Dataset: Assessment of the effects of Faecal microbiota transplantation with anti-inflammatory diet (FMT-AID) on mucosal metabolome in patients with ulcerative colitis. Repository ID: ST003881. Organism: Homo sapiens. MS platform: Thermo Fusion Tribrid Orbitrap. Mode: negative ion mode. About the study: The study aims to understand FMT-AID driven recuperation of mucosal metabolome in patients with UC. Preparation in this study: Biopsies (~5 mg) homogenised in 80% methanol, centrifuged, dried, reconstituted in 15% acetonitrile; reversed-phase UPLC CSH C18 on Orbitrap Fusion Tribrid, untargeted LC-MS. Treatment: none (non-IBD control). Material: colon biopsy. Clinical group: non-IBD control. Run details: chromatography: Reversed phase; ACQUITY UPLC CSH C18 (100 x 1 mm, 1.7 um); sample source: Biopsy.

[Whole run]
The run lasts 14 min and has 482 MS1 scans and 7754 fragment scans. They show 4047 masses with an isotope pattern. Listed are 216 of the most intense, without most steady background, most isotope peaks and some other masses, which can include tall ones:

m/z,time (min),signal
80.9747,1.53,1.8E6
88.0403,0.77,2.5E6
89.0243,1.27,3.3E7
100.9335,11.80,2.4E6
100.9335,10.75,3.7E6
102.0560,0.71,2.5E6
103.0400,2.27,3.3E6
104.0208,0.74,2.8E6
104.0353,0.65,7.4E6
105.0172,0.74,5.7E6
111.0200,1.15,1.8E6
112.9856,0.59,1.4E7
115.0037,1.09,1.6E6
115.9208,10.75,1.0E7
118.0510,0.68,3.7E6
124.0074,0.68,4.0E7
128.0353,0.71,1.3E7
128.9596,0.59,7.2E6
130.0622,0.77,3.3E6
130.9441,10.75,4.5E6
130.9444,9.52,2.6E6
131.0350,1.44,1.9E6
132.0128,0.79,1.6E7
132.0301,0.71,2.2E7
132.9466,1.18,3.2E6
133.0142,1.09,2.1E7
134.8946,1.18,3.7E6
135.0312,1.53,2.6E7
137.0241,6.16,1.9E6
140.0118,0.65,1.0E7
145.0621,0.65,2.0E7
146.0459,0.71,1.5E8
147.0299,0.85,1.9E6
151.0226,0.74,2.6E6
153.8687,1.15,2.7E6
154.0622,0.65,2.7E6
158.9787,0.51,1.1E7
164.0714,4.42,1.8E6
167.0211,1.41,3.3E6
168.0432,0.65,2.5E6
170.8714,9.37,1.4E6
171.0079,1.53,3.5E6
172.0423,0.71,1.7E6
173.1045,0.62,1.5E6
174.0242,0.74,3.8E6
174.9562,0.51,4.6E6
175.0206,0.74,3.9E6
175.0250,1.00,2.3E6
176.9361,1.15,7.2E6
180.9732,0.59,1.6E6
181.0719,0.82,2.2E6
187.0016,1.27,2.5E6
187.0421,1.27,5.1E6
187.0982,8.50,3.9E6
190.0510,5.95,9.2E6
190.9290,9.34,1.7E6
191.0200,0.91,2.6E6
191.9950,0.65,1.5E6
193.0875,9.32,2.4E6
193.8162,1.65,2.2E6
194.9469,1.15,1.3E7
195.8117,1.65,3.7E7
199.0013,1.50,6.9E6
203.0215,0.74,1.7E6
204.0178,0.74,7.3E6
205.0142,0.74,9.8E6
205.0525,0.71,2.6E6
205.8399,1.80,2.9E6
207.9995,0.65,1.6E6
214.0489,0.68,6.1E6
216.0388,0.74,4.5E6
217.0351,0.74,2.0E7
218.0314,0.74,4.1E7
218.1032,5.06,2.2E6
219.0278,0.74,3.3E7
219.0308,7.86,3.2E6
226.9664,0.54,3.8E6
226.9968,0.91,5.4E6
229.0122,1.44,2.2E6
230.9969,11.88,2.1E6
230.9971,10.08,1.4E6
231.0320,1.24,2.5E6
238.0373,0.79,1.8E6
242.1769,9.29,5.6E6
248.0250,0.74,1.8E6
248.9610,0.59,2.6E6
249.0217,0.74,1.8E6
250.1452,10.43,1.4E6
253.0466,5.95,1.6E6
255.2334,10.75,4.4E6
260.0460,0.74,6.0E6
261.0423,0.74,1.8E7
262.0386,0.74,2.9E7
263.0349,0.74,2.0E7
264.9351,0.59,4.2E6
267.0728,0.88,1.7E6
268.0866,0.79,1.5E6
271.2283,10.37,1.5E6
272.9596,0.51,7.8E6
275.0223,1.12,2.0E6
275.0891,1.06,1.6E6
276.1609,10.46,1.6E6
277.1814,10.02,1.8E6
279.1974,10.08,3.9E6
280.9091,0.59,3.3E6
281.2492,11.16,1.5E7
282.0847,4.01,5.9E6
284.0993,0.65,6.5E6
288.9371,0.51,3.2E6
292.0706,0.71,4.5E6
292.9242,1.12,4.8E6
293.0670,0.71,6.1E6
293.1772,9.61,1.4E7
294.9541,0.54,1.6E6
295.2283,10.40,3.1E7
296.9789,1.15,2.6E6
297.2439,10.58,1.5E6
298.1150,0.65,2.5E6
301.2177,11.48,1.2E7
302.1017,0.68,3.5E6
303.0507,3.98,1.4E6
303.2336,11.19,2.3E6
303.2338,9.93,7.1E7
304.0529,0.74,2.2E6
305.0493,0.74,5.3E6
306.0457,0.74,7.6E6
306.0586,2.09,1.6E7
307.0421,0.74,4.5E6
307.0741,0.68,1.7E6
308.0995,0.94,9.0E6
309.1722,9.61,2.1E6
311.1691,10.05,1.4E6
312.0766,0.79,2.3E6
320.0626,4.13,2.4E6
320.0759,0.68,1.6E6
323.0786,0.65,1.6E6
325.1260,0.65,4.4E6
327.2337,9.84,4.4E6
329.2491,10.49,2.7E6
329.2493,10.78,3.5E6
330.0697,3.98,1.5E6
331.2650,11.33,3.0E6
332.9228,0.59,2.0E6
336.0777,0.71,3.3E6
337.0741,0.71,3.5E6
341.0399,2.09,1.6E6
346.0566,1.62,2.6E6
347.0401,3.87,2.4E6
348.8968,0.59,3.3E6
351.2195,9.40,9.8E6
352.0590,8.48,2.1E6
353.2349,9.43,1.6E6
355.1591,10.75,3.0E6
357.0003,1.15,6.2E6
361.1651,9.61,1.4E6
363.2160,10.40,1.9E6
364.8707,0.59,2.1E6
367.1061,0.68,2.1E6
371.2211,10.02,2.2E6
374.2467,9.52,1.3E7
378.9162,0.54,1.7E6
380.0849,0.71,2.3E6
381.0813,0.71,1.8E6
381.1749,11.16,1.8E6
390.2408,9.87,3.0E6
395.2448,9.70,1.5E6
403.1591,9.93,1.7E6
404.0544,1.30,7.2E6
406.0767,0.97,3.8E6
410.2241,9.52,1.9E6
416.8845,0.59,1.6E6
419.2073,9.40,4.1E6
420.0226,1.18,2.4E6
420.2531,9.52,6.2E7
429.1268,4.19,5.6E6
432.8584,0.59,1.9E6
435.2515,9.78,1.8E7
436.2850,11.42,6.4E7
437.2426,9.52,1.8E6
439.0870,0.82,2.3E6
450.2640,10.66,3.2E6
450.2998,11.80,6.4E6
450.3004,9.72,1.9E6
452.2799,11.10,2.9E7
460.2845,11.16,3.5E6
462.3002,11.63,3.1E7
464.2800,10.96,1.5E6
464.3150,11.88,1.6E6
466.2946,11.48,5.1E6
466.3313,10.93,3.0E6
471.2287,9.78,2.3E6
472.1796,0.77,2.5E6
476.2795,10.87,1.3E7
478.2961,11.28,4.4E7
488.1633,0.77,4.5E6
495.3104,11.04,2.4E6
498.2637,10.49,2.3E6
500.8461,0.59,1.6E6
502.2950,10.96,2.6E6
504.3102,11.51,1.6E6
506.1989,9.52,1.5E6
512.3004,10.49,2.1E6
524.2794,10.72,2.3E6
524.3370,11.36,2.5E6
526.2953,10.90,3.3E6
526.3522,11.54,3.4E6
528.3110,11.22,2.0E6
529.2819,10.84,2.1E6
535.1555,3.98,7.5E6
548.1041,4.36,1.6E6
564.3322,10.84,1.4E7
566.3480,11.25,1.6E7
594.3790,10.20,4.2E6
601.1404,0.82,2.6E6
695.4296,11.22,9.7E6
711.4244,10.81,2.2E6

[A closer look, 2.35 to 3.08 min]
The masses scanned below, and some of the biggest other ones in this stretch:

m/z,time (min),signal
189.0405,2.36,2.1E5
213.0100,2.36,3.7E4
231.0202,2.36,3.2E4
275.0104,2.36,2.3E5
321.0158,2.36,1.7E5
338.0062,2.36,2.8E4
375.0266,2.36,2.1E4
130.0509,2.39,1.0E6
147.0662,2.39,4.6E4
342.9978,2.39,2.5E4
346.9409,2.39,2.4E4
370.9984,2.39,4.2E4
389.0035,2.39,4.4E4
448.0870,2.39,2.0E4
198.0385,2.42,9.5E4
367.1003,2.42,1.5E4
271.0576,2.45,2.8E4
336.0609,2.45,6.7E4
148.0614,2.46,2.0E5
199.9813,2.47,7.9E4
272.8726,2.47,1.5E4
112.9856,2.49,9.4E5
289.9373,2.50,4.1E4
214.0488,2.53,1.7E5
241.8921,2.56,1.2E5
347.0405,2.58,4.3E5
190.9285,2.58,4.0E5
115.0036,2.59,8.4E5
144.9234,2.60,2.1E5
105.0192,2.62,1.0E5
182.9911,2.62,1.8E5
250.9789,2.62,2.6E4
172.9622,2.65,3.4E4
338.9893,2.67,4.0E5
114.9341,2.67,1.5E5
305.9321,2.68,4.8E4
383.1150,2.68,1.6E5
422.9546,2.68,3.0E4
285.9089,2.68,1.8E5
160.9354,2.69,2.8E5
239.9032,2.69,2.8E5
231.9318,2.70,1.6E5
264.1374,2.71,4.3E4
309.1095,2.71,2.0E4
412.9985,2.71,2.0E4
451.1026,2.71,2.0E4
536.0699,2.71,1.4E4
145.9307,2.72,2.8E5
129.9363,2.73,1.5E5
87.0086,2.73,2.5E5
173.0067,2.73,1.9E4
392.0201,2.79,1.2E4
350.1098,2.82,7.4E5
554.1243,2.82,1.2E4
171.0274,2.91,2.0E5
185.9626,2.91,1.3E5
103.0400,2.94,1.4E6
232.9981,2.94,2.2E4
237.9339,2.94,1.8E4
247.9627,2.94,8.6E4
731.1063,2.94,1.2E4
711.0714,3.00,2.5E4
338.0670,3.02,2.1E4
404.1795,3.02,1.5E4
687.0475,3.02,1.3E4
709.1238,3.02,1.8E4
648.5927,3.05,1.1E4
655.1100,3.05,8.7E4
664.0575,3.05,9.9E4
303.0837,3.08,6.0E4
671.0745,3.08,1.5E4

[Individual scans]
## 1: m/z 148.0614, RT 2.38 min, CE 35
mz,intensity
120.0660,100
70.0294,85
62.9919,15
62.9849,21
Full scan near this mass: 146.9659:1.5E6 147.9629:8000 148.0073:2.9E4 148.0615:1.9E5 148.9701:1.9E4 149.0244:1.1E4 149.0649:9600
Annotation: The ion is C5H10NO4-. Confidence 0.90.
Annotated peaks:
  m/z 120.0660 C4H10NO3- (loss of CO)
  m/z 70.0294 C3H4NO- (loss of C2H6O3)

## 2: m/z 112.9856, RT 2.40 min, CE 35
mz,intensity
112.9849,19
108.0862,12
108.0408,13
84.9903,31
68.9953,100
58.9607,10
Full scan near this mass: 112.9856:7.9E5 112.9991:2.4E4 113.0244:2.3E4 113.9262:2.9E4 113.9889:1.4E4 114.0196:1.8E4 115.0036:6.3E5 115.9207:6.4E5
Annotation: Likely formula C2HF3O2 ([M-H]-, ion C2F3O2-). Confidence 0.96.
Annotated peaks:
  m/z 112.9849 C2F3O2- (precursor)
  m/z 84.9903 CF3O- (loss of CO)
  m/z 68.9953 CF3- (loss of CO2)
Structure candidates for C2HF3O2 [M-H]-, most likely first:
  Trifluoroacetic acid, O=C(O)C(F)(F)F, p=0.41
  2,2-difluoro-2-hydroxyacetyl fluoride, O=C(F)C(O)(F)F, p=0.22
  other, p=0.37

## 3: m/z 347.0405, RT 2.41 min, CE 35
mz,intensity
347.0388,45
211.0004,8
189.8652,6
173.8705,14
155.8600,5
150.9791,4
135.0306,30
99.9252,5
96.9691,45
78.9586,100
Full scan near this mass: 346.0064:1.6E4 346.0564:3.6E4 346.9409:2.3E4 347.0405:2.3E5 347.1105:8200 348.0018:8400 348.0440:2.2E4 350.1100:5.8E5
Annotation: C10H13N4O8P, seen as [M-H]-. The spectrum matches Inosine-5'-monophosphate, O=c1[nH]cnc2c1ncn2C1OC(COP(=O)(O)O)C(O)C1O (MSI level 2). Belongs to Nucleosides, nucleotides, and analogues / Purine nucleotides.
Annotated peaks:
  m/z 347.0388 C10H12N4O8P- (precursor)
  m/z 211.0004 C5H8O7P-
  m/z 150.9791 C3H4O5P-
  m/z 135.0306 C5H3N4O-
  m/z 96.9691 H2O4P- dihydrogen phosphate
  m/z 78.9586 O3P- metaphosphate

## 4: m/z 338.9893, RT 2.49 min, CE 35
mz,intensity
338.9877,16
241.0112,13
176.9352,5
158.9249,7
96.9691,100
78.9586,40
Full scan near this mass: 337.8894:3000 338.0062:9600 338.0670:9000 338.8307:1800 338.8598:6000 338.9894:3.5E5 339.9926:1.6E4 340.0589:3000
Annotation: Likely formula C6H14O12P2 ([M-H]-, ion C6H13O12P2-). Confidence 0.99. Class: Organooxygen compounds.
Annotated peaks:
  m/z 338.9877 C6H13O12P2- (precursor)
  m/z 241.0112 C6H10O8P- (loss of H3PO4)
  m/z 96.9691 H2O4P-
  m/z 78.9586 O3P-

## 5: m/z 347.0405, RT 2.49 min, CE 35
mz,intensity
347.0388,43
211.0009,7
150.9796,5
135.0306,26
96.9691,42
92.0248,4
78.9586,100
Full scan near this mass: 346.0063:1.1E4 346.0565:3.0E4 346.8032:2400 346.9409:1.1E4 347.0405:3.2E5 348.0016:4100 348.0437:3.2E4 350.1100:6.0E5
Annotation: Inosine-5'-monophosphate, C10H13N4O8P, [M-H]-, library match (level 2). SMILES C1(O)C(COP(=O)(O)O)OC(n2cnc3c(=O)[nH]cnc32)C1O. Belongs to Nucleosides, nucleotides, and analogues > Purine nucleotides.
Annotated peaks:
  m/z 347.0388 C10H12N4O8P- (precursor)
  m/z 150.9796 C3H4O5P-
  m/z 135.0306 C5H3N4O-
  m/z 96.9691 H2O4P- dihydrogen phosphate
  m/z 92.0248 C4H2N3-
  m/z 78.9586 O3P- metaphosphate

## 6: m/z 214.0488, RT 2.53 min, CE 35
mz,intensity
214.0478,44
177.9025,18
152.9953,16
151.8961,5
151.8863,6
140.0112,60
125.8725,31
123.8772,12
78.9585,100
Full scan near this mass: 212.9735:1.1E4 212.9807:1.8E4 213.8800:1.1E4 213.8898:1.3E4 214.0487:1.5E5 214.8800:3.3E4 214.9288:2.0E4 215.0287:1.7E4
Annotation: The ion is C5H13NO6P-. Confidence 1.00. Class: Glycerophospholipids.
Annotated peaks:
  m/z 214.0478 C5H13NO6P- (precursor)
  m/z 152.9953 C3H6O5P- (loss of C2H7NO)
  m/z 140.0112 C2H7NO4P- (loss of C3H6O2)
  m/z 78.9585 O3P-

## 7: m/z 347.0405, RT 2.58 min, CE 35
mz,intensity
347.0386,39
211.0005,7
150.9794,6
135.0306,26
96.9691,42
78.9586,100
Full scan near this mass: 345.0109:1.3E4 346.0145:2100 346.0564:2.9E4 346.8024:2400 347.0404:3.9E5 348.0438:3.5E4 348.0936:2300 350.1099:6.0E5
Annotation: [M-H]-, C10H13N4O8P, O=c1[nH]cnc2c1ncn2C1OC(COP(=O)(O)O)C(O)C1O, Inosine-5'-monophosphate [level 2]. (Nucleosides, nucleotides, and analogues / Purine nucleotides).
Annotated peaks:
  m/z 347.0386 C10H12N4O8P- (precursor)
  m/z 211.0005 C5H8O7P-
  m/z 150.9794 C3H4O5P-
  m/z 135.0306 C5H3N4O-
  m/z 96.9691 H2O4P- dihydrogen phosphate
  m/z 78.9586 O3P- metaphosphate

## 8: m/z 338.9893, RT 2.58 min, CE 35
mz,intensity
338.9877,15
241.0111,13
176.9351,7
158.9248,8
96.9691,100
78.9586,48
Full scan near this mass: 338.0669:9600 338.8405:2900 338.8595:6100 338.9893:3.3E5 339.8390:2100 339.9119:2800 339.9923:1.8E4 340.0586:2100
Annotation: Likely formula C6H14O12P2 ([M-H]-, ion C6H13O12P2-). Confidence 0.99. Class: Organooxygen compounds.
Annotated peaks:
  m/z 338.9877 C6H13O12P2- (precursor)
  m/z 241.0111 C6H10O8P- (loss of H3PO4)
  m/z 96.9691 H2O4P-
  m/z 78.9586 O3P-

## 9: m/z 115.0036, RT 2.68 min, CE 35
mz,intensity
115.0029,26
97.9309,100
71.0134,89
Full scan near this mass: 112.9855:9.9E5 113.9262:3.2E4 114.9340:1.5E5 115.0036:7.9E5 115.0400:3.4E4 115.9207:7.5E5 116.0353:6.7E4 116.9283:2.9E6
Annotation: The ion is C4H3O4-. Possibly formed in the source.

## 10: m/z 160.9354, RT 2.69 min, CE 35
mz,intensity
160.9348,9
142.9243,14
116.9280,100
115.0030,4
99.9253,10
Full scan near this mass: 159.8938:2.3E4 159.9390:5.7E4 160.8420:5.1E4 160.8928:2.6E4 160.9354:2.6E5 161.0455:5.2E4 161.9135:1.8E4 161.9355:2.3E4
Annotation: Reads as iron adduct ion (FeCH3N3OS-). Confidence 0.95.

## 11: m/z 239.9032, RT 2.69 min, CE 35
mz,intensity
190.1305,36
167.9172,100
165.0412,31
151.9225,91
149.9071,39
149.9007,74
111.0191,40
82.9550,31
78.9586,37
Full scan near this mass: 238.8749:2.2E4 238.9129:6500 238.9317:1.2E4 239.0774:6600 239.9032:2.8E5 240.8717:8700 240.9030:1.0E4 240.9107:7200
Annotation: Likely inorganic or metal-containing ion. Confidence 0.80.

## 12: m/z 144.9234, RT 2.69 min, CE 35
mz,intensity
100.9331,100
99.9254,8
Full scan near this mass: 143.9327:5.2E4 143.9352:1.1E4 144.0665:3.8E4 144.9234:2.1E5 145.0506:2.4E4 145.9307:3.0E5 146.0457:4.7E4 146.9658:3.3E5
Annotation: Likely inorganic or metal-containing ion. Confidence 0.80.

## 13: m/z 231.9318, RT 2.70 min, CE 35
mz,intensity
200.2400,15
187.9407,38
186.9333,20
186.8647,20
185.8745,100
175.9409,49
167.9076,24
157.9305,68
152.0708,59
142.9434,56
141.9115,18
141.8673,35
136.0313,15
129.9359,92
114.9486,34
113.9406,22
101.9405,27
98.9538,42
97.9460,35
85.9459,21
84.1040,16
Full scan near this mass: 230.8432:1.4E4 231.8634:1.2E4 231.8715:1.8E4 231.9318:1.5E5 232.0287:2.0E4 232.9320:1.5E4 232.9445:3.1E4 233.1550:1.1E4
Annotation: Likely inorganic or metal-containing ion. Confidence 0.80.

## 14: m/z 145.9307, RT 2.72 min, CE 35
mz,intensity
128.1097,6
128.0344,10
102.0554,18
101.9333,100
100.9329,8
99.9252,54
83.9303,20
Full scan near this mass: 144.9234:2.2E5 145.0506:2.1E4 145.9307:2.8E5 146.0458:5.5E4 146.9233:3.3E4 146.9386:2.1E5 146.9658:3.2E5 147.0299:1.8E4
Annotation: Likely inorganic or metal-containing ion. Confidence 0.80.

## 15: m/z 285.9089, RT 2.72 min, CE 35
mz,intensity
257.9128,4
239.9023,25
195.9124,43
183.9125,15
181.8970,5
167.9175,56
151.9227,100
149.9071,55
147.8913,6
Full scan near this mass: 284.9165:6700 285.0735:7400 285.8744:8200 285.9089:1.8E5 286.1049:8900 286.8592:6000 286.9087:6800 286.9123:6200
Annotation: Likely inorganic or metal-containing ion. Confidence 0.80.

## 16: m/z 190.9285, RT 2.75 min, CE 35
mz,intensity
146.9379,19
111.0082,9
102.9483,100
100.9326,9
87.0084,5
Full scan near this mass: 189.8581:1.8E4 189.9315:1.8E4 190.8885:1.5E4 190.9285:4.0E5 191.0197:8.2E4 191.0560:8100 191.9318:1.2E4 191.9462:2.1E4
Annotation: Likely inorganic or metal-containing ion. Confidence 0.80.

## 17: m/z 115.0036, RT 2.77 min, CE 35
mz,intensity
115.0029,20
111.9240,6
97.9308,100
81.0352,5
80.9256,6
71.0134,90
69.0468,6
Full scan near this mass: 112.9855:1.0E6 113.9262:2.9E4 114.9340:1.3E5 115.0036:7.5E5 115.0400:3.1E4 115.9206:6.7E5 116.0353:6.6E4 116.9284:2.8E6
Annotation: The ion is C4H3O4-. Possibly formed in the source.

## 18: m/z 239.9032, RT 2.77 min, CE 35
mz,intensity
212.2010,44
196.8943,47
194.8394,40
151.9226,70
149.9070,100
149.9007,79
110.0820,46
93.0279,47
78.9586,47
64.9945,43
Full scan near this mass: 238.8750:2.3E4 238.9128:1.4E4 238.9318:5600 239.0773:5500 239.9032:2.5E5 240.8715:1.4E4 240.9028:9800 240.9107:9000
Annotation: Likely inorganic or metal-containing ion. Confidence 0.65.

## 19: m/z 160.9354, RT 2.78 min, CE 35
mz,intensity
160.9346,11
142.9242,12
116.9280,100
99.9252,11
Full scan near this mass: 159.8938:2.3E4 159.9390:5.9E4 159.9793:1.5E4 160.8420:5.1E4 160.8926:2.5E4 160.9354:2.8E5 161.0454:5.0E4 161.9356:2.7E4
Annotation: Likely inorganic or metal-containing ion. Confidence 0.80.

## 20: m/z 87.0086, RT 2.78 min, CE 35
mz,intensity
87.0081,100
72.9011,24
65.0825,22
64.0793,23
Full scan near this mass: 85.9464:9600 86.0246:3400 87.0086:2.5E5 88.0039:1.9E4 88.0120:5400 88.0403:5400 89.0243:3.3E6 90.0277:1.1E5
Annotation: Ion formula probably C3H3O3-.

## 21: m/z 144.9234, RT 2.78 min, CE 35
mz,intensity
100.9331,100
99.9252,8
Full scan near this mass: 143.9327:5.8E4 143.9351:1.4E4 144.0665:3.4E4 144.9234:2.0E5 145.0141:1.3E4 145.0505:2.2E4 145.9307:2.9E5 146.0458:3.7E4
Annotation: Likely inorganic or metal-containing ion. Confidence 0.80.

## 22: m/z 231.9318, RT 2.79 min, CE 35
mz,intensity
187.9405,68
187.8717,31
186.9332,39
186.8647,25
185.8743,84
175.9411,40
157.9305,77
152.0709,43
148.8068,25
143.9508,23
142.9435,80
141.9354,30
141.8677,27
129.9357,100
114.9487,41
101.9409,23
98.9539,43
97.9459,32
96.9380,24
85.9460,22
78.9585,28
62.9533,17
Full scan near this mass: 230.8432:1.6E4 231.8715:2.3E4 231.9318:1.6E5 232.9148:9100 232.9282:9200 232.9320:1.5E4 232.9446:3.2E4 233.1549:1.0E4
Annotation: Likely inorganic or metal-containing ion. Confidence 0.80.

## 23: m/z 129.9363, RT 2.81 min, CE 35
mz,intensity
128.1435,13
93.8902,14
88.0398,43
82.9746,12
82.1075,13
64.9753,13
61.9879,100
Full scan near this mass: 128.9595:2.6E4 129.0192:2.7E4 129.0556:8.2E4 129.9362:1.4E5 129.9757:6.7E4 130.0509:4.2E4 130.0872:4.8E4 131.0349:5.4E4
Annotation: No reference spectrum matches. Formula: undetermined. The spectrum may be mixed.

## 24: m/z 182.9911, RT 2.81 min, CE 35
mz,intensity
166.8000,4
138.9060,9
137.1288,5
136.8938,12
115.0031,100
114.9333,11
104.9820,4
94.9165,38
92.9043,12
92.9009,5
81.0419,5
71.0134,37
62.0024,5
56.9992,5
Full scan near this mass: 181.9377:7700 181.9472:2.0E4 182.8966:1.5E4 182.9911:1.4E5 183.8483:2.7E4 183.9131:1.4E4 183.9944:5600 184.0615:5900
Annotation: Tentatively Fumaric acid, O=C(O)C=CC(=O)O (C4H4O4, [M-H+HCOONa]-). This ion alone may not settle the call. Confidence 0.58.
Annotated peaks:
  m/z 115.0031 C4H3O4- (loss of CHNaO2)
  m/z 104.9820 C2HO5- (loss of C3H3NaO)
  m/z 71.0134 C3H3O2-

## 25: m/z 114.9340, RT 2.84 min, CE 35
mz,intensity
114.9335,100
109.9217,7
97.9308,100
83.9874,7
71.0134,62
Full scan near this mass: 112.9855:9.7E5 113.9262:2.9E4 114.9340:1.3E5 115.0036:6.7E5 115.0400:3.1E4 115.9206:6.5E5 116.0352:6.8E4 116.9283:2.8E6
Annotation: Likely inorganic or metal-containing ion. Confidence 0.65. The spectrum may be mixed.

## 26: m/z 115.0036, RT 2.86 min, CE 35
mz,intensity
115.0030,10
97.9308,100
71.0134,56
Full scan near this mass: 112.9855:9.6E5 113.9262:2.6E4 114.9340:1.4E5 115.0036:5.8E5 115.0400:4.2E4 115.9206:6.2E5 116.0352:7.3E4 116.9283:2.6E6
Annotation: Comes out with scan 24, and together they fit one molecule, C4H4O4, as [M-H+HCOONa]- there and [M-H]- here. That would make the ion C4H3O4-.

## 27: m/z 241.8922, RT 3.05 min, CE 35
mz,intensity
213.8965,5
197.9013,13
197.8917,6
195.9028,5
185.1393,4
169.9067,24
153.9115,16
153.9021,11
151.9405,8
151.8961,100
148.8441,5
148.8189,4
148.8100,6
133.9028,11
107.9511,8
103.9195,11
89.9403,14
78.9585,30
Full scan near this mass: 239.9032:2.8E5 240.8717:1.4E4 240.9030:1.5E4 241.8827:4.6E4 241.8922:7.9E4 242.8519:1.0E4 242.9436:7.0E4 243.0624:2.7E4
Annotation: Likely inorganic or metal-containing ion. Confidence 0.80.

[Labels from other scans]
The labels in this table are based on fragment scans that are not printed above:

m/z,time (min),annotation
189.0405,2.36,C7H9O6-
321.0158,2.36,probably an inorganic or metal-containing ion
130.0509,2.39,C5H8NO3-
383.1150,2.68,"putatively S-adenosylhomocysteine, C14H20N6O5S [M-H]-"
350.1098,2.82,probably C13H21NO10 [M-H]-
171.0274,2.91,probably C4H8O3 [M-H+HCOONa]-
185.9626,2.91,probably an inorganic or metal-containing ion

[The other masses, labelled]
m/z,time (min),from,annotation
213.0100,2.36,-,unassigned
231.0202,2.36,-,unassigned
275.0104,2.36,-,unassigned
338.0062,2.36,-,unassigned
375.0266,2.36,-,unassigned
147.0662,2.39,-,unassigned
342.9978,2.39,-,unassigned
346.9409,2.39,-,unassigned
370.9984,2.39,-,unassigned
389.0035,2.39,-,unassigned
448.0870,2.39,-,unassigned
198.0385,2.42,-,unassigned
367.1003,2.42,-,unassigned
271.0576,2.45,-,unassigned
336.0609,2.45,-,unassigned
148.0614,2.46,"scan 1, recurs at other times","C5H10NO4- (perhaps background, or a peak's tail)"
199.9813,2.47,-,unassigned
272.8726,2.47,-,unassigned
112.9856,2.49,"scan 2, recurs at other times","probably C2HF3O2 [M-H]- (perhaps background, or a peak's tail)"
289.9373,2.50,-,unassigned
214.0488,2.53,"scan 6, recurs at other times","C5H13NO6P- (perhaps background, or a peak's tail)"
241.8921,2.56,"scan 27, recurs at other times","probably an inorganic or metal-containing ion (perhaps background, or a peak's tail)"
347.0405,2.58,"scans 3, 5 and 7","putatively Inosine-5'-monophosphate, C10H13N4O8P [M-H]-"
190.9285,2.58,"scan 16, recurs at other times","probably an inorganic or metal-containing ion (perhaps background, or a peak's tail)"
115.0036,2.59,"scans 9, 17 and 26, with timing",probably [M-H]- of the molecule that gives 182.9911 (tentatively Fumaric acid)
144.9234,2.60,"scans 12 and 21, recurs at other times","probably an inorganic or metal-containing ion (perhaps background, or a peak's tail)"
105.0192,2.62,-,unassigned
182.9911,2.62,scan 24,"tentatively Fumaric acid, C4H4O4 [M-H+HCOONa]-"
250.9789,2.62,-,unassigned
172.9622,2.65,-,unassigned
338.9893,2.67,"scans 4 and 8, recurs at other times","probably C6H14O12P2 [M-H]- (perhaps background, or a peak's tail)"
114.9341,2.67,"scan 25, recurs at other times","probably an inorganic or metal-containing ion (perhaps background, or a peak's tail)"
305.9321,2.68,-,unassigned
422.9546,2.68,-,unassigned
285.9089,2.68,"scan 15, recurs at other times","probably an inorganic or metal-containing ion (perhaps background, or a peak's tail)"
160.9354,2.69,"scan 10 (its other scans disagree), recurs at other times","probably an iron adduct ion (perhaps background, or a peak's tail)"
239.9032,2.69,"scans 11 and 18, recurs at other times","probably an inorganic or metal-containing ion (perhaps background, or a peak's tail)"
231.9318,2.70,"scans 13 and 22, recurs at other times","probably an inorganic or metal-containing ion (perhaps background, or a peak's tail)"
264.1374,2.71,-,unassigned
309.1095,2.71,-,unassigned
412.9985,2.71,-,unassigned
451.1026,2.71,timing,probably [M-H+HCOONa]- of the molecule that gives 383.1150 (putatively S-adenosylhomocysteine)
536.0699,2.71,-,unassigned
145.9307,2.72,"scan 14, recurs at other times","probably an inorganic or metal-containing ion (perhaps background, or a peak's tail)"
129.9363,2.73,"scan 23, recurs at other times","unassigned (perhaps background, or a peak's tail)"
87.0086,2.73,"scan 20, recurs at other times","tentatively C3H3O3- (perhaps background, or a peak's tail)"
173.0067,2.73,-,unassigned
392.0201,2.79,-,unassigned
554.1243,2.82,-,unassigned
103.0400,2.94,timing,probably [M-H]- of the molecule that gives 171.0274 (C4H8O3)
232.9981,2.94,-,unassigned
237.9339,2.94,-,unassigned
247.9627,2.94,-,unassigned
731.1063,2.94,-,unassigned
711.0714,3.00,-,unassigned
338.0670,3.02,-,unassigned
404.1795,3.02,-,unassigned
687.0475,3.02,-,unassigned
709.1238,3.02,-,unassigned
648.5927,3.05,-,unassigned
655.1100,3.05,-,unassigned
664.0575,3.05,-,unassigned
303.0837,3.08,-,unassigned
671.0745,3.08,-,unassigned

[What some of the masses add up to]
- At 2.62 min, 2 masses probably come from one molecule, tentatively Fumaric acid (C4H4O4): 182.9911 [M-H+HCOONa]- and 115.0036 [M-H]-.
- At 2.68 min, 2 masses probably come from one molecule, putatively S-adenosylhomocysteine (C14H20N6O5S): 383.1150 [M-H]- and 451.1026 [M-H+HCOONa]-.
- At 2.91 min, 2 masses probably come from one molecule, C4H8O3: 171.0274 [M-H+HCOONa]- and 103.0400 [M-H]-.